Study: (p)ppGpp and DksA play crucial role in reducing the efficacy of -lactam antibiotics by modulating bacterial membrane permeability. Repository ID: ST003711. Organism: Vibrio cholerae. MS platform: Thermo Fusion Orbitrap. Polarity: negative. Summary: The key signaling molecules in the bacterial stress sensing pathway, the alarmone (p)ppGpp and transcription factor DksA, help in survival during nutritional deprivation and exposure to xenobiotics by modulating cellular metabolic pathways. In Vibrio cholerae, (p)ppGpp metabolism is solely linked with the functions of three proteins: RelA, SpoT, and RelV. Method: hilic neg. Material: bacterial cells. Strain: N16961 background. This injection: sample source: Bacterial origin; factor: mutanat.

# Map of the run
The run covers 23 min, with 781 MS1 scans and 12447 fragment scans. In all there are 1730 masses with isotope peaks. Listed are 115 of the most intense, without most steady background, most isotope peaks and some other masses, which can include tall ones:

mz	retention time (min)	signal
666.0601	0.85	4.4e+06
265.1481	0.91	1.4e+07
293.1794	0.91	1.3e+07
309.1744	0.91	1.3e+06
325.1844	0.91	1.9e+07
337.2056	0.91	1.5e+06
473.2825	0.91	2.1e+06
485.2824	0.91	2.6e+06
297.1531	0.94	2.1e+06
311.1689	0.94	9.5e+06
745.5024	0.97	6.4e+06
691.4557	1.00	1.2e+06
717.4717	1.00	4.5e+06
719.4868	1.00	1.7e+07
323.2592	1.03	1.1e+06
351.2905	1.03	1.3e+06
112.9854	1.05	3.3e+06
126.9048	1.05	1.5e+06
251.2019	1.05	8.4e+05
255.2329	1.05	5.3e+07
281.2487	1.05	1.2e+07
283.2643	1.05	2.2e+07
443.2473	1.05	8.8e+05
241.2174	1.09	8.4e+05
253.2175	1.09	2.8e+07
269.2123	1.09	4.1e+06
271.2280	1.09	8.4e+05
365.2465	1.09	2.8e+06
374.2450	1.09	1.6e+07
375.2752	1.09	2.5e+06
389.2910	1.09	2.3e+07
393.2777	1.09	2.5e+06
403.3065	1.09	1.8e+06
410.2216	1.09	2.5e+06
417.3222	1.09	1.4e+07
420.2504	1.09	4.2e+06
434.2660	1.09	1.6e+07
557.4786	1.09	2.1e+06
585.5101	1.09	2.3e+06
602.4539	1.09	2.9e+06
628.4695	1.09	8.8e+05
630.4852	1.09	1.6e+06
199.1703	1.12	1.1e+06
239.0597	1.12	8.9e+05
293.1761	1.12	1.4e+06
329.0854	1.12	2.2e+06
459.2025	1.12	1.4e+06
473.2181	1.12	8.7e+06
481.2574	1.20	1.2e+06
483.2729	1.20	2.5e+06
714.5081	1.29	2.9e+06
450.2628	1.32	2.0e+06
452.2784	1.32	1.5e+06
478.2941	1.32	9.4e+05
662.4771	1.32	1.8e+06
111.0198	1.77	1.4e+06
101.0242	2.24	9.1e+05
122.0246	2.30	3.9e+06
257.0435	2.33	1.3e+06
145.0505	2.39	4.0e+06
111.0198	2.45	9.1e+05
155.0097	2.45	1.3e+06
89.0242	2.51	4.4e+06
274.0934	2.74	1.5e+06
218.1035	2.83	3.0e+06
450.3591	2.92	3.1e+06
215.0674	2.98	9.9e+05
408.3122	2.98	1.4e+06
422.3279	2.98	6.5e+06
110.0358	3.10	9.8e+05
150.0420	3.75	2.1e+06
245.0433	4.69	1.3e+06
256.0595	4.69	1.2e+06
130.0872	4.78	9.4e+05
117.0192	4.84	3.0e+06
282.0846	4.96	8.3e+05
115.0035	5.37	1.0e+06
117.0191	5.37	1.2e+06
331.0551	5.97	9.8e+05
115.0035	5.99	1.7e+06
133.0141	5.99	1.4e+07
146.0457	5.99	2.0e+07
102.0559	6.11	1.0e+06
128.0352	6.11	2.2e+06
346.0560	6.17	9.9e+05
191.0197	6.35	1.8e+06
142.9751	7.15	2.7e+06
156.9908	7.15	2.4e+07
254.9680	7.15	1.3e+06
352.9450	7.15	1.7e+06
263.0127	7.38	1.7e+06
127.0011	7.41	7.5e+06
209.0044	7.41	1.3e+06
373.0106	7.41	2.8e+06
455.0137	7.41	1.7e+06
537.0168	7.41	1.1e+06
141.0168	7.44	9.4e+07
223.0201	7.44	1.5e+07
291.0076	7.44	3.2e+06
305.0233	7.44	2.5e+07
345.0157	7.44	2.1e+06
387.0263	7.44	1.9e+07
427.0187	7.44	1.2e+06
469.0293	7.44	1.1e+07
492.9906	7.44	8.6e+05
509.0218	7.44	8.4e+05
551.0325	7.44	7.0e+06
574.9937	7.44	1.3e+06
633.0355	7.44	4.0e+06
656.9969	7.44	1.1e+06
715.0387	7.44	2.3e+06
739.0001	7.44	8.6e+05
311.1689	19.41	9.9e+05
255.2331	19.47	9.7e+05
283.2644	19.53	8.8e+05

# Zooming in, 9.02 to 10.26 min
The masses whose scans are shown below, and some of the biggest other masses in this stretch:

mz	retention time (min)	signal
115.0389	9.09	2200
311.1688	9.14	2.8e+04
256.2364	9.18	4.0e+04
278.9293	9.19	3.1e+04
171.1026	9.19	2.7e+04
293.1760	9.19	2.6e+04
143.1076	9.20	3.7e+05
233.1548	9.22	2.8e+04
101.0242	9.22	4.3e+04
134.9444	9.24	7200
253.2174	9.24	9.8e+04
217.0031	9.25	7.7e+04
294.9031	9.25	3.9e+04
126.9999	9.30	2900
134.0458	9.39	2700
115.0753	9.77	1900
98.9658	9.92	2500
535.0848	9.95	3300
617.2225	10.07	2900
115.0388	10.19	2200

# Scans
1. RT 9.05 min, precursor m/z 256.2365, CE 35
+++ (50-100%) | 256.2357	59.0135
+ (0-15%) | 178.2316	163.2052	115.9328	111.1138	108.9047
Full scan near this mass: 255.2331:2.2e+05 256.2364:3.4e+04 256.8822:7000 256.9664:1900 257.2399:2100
The ion is C16H31O2-. What was isolated is the M+1 isotope of that ion. (p = 0.98)

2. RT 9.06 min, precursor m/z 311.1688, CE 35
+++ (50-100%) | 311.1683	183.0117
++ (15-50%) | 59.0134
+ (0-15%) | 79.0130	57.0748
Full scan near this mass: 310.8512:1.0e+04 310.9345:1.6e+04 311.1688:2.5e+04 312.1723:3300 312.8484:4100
Best ion formula, uncertain: C17H27O3S-. A better scan would help confirm this. (p = 0.78) The spectrum may be mixed.
Peak formulas, by exact mass: 59.0134 C2H3O2-; 183.0117 C8H7O3S-; 311.1683 C17H27O3S- precursor

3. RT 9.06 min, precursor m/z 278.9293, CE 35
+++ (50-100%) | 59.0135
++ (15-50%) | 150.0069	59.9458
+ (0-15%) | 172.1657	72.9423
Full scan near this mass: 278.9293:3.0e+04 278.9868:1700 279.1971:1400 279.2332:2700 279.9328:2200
Reads as salt cluster ion (C4H6O8ClNaK-). A better scan would help confirm this. (p = 0.94)

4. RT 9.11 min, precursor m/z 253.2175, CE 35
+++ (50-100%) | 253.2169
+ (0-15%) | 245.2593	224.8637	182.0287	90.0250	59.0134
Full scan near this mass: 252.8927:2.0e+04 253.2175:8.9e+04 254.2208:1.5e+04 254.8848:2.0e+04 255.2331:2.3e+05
Best ion formula, uncertain: C16H29O2-.

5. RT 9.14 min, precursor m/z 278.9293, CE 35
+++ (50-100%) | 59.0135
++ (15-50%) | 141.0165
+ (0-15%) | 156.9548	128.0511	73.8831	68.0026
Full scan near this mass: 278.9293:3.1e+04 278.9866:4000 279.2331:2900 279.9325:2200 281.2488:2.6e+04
Reads as salt cluster ion (C4H6O8ClNaK-). A better scan would help confirm this. (p = 0.95)

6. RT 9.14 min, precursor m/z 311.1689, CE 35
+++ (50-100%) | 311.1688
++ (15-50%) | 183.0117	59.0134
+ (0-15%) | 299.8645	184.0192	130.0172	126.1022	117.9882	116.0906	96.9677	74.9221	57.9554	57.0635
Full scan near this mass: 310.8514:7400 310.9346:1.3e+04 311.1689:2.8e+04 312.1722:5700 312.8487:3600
Best ion formula, uncertain: C17H27O3S-. A better scan would help confirm this. (p = 0.82).
Peak formulas, by exact mass: 59.0134 C2H3O2-; 183.0117 C8H7O3S-; 184.0192 C8H8O3S-•; 311.1688 C17H27O3S- precursor

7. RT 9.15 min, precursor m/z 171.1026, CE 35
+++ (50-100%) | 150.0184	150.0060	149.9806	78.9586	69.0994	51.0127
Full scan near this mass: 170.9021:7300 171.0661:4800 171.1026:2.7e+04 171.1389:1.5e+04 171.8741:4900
Best ion formula, uncertain: C9H15O3-. A better scan would help confirm this. Much of the strong signal is not assigned to this ion. The spectrum may be mixed.

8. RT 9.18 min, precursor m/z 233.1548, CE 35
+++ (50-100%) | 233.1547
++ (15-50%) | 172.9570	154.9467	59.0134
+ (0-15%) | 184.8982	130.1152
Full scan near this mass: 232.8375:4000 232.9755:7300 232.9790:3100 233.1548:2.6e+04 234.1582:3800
Best ion formula, uncertain: C15H21O2-. A better scan would help confirm this.

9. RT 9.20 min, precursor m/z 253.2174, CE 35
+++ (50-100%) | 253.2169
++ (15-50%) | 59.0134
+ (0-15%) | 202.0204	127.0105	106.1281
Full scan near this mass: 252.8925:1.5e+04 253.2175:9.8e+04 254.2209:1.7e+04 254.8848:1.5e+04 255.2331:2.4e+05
Best ion formula, uncertain: C16H29O2-.

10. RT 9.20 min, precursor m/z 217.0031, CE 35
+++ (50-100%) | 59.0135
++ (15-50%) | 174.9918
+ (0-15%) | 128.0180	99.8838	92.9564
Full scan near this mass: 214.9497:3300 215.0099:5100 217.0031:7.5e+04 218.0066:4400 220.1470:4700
Mass differences fit C2H2O to 174.9918.

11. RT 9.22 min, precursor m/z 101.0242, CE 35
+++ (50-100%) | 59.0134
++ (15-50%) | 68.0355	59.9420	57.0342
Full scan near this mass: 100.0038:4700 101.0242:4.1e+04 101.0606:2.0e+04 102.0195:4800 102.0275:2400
Best ion formula, uncertain: C4H5O3-. (p = 0.64).
Peak formulas, by exact mass: 57.0342 C3H5O- loss of CO2; 59.0134 C2H3O2- loss of C2H2O

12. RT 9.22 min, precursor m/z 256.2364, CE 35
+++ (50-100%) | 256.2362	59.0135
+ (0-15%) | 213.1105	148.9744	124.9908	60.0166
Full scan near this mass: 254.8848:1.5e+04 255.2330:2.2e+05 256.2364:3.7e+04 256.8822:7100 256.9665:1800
Ion C16H31O2-, likely [M-H]- of C16H32O2; structure open. What was isolated is the M+1 isotope of that ion. (p = 0.73)

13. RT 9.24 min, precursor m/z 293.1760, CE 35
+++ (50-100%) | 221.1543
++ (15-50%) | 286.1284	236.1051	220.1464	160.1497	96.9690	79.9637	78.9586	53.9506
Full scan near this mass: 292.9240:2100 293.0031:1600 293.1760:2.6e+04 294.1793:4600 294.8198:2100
The ion is C17H25O4-. A better scan would help confirm this. (p = 0.98).
Peak formulas, by exact mass: 220.1464 C14H20O2-•; 221.1543 C14H21O2- loss of C3H4O2; 236.1051 C13H16O4-•

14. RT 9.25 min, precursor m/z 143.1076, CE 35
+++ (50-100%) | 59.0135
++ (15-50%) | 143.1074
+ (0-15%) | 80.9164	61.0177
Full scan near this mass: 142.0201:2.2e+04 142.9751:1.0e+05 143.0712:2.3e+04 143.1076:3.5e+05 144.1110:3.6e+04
Ion C8H15O2-, likely [M-H]- of C8H16O2; structure open. (p = 0.85).
Peak formulas, by exact mass: 59.0135 C2H3O2- loss of C6H12; 143.1074 C8H15O2- precursor
Structure candidates for C8H16O2 [M-H]-, most likely first: octanoate, CCCCCCCC(=O)O: 0.27; Hexyl acetate, CCCCCCOC(C)=O: 0.06; other: 0.67

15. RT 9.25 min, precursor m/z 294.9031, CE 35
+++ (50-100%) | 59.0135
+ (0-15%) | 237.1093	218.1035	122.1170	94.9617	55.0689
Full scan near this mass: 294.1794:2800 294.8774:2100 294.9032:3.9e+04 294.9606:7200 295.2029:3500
Reads as salt cluster ion (C4H6O8ClK2-). A better scan would help confirm this. (p = 0.95)

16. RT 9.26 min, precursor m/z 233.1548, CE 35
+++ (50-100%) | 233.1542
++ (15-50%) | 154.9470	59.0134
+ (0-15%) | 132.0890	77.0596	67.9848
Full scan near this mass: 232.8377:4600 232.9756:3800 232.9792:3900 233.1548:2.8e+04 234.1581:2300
Best ion formula, uncertain: C15H21O2-.

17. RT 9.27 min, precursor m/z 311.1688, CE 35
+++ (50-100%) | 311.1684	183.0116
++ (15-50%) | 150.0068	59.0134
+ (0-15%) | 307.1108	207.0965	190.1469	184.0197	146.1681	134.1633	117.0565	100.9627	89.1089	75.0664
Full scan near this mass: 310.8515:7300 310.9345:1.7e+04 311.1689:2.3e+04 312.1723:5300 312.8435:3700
Best ion formula, uncertain: C17H27O3S-. A better scan would help confirm this. The spectrum may be mixed.

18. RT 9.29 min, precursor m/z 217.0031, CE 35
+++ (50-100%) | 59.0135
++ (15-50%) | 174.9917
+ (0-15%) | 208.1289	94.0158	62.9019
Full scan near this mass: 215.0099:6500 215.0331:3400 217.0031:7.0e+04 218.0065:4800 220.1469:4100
Mass differences fit C2H2O to 174.9917.

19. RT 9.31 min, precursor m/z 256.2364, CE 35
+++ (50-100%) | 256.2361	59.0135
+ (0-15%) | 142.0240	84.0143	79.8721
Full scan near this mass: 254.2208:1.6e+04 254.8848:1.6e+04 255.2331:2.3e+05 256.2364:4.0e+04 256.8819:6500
Ion C16H31O2-, likely [M-H]- of C16H32O2; structure open. What was isolated is the M+1 isotope of that ion. (p = 0.74)

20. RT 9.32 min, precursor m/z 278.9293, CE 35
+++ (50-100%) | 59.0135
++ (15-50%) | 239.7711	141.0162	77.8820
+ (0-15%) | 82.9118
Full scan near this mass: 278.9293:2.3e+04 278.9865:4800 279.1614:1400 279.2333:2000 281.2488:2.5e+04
Reads as salt cluster ion (C4H6O8ClNaK-). A better scan would help confirm this. (p = 0.95)

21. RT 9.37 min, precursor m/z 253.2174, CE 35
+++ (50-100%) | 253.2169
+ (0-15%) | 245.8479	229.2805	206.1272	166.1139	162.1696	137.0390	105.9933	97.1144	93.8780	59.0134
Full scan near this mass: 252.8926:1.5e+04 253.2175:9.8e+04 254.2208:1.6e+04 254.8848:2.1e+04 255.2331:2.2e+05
Best ion formula, uncertain: C16H29O2-.

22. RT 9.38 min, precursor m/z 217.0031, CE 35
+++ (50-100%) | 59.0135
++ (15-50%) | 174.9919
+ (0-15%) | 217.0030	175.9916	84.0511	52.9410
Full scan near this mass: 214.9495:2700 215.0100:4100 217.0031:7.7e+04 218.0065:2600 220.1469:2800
Mass differences fit C2H2O to 174.9919.

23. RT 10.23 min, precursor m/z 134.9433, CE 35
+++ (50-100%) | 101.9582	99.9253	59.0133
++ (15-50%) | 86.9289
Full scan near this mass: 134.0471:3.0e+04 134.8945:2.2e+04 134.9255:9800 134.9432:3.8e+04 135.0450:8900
Likely inorganic or metal-containing ion. (p = 0.65) The spectrum may be mixed.

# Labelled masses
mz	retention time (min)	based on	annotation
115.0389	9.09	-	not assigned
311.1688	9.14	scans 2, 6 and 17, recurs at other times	tentatively C17H27O3S- (the spectrum may be mixed) (perhaps background, or a peak's tail)
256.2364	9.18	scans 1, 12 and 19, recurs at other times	perhaps an isotope peak of C16H31O2- (perhaps background, or a peak's tail)
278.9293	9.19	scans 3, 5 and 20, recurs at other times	probably a salt cluster ion (perhaps background, or a peak's tail)
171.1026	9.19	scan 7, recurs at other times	tentatively C9H15O3- (the spectrum may be mixed) (perhaps background, or a peak's tail)
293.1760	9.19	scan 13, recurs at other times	probably C17H25O4- (perhaps background, or a peak's tail)
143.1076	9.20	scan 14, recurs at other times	probably C8H16O2 [M-H]- (perhaps background, or a peak's tail)
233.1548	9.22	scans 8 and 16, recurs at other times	tentatively C15H21O2- (perhaps background, or a peak's tail)
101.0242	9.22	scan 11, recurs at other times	tentatively C4H5O3- (perhaps background, or a peak's tail)
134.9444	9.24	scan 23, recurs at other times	probably an inorganic or metal-containing ion (perhaps background, or a peak's tail)
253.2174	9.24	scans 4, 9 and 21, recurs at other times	tentatively C16H29O2- (perhaps background, or a peak's tail)
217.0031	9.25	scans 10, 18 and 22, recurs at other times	not assigned (perhaps background, or a peak's tail)
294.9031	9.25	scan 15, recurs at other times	probably a salt cluster ion (perhaps background, or a peak's tail)
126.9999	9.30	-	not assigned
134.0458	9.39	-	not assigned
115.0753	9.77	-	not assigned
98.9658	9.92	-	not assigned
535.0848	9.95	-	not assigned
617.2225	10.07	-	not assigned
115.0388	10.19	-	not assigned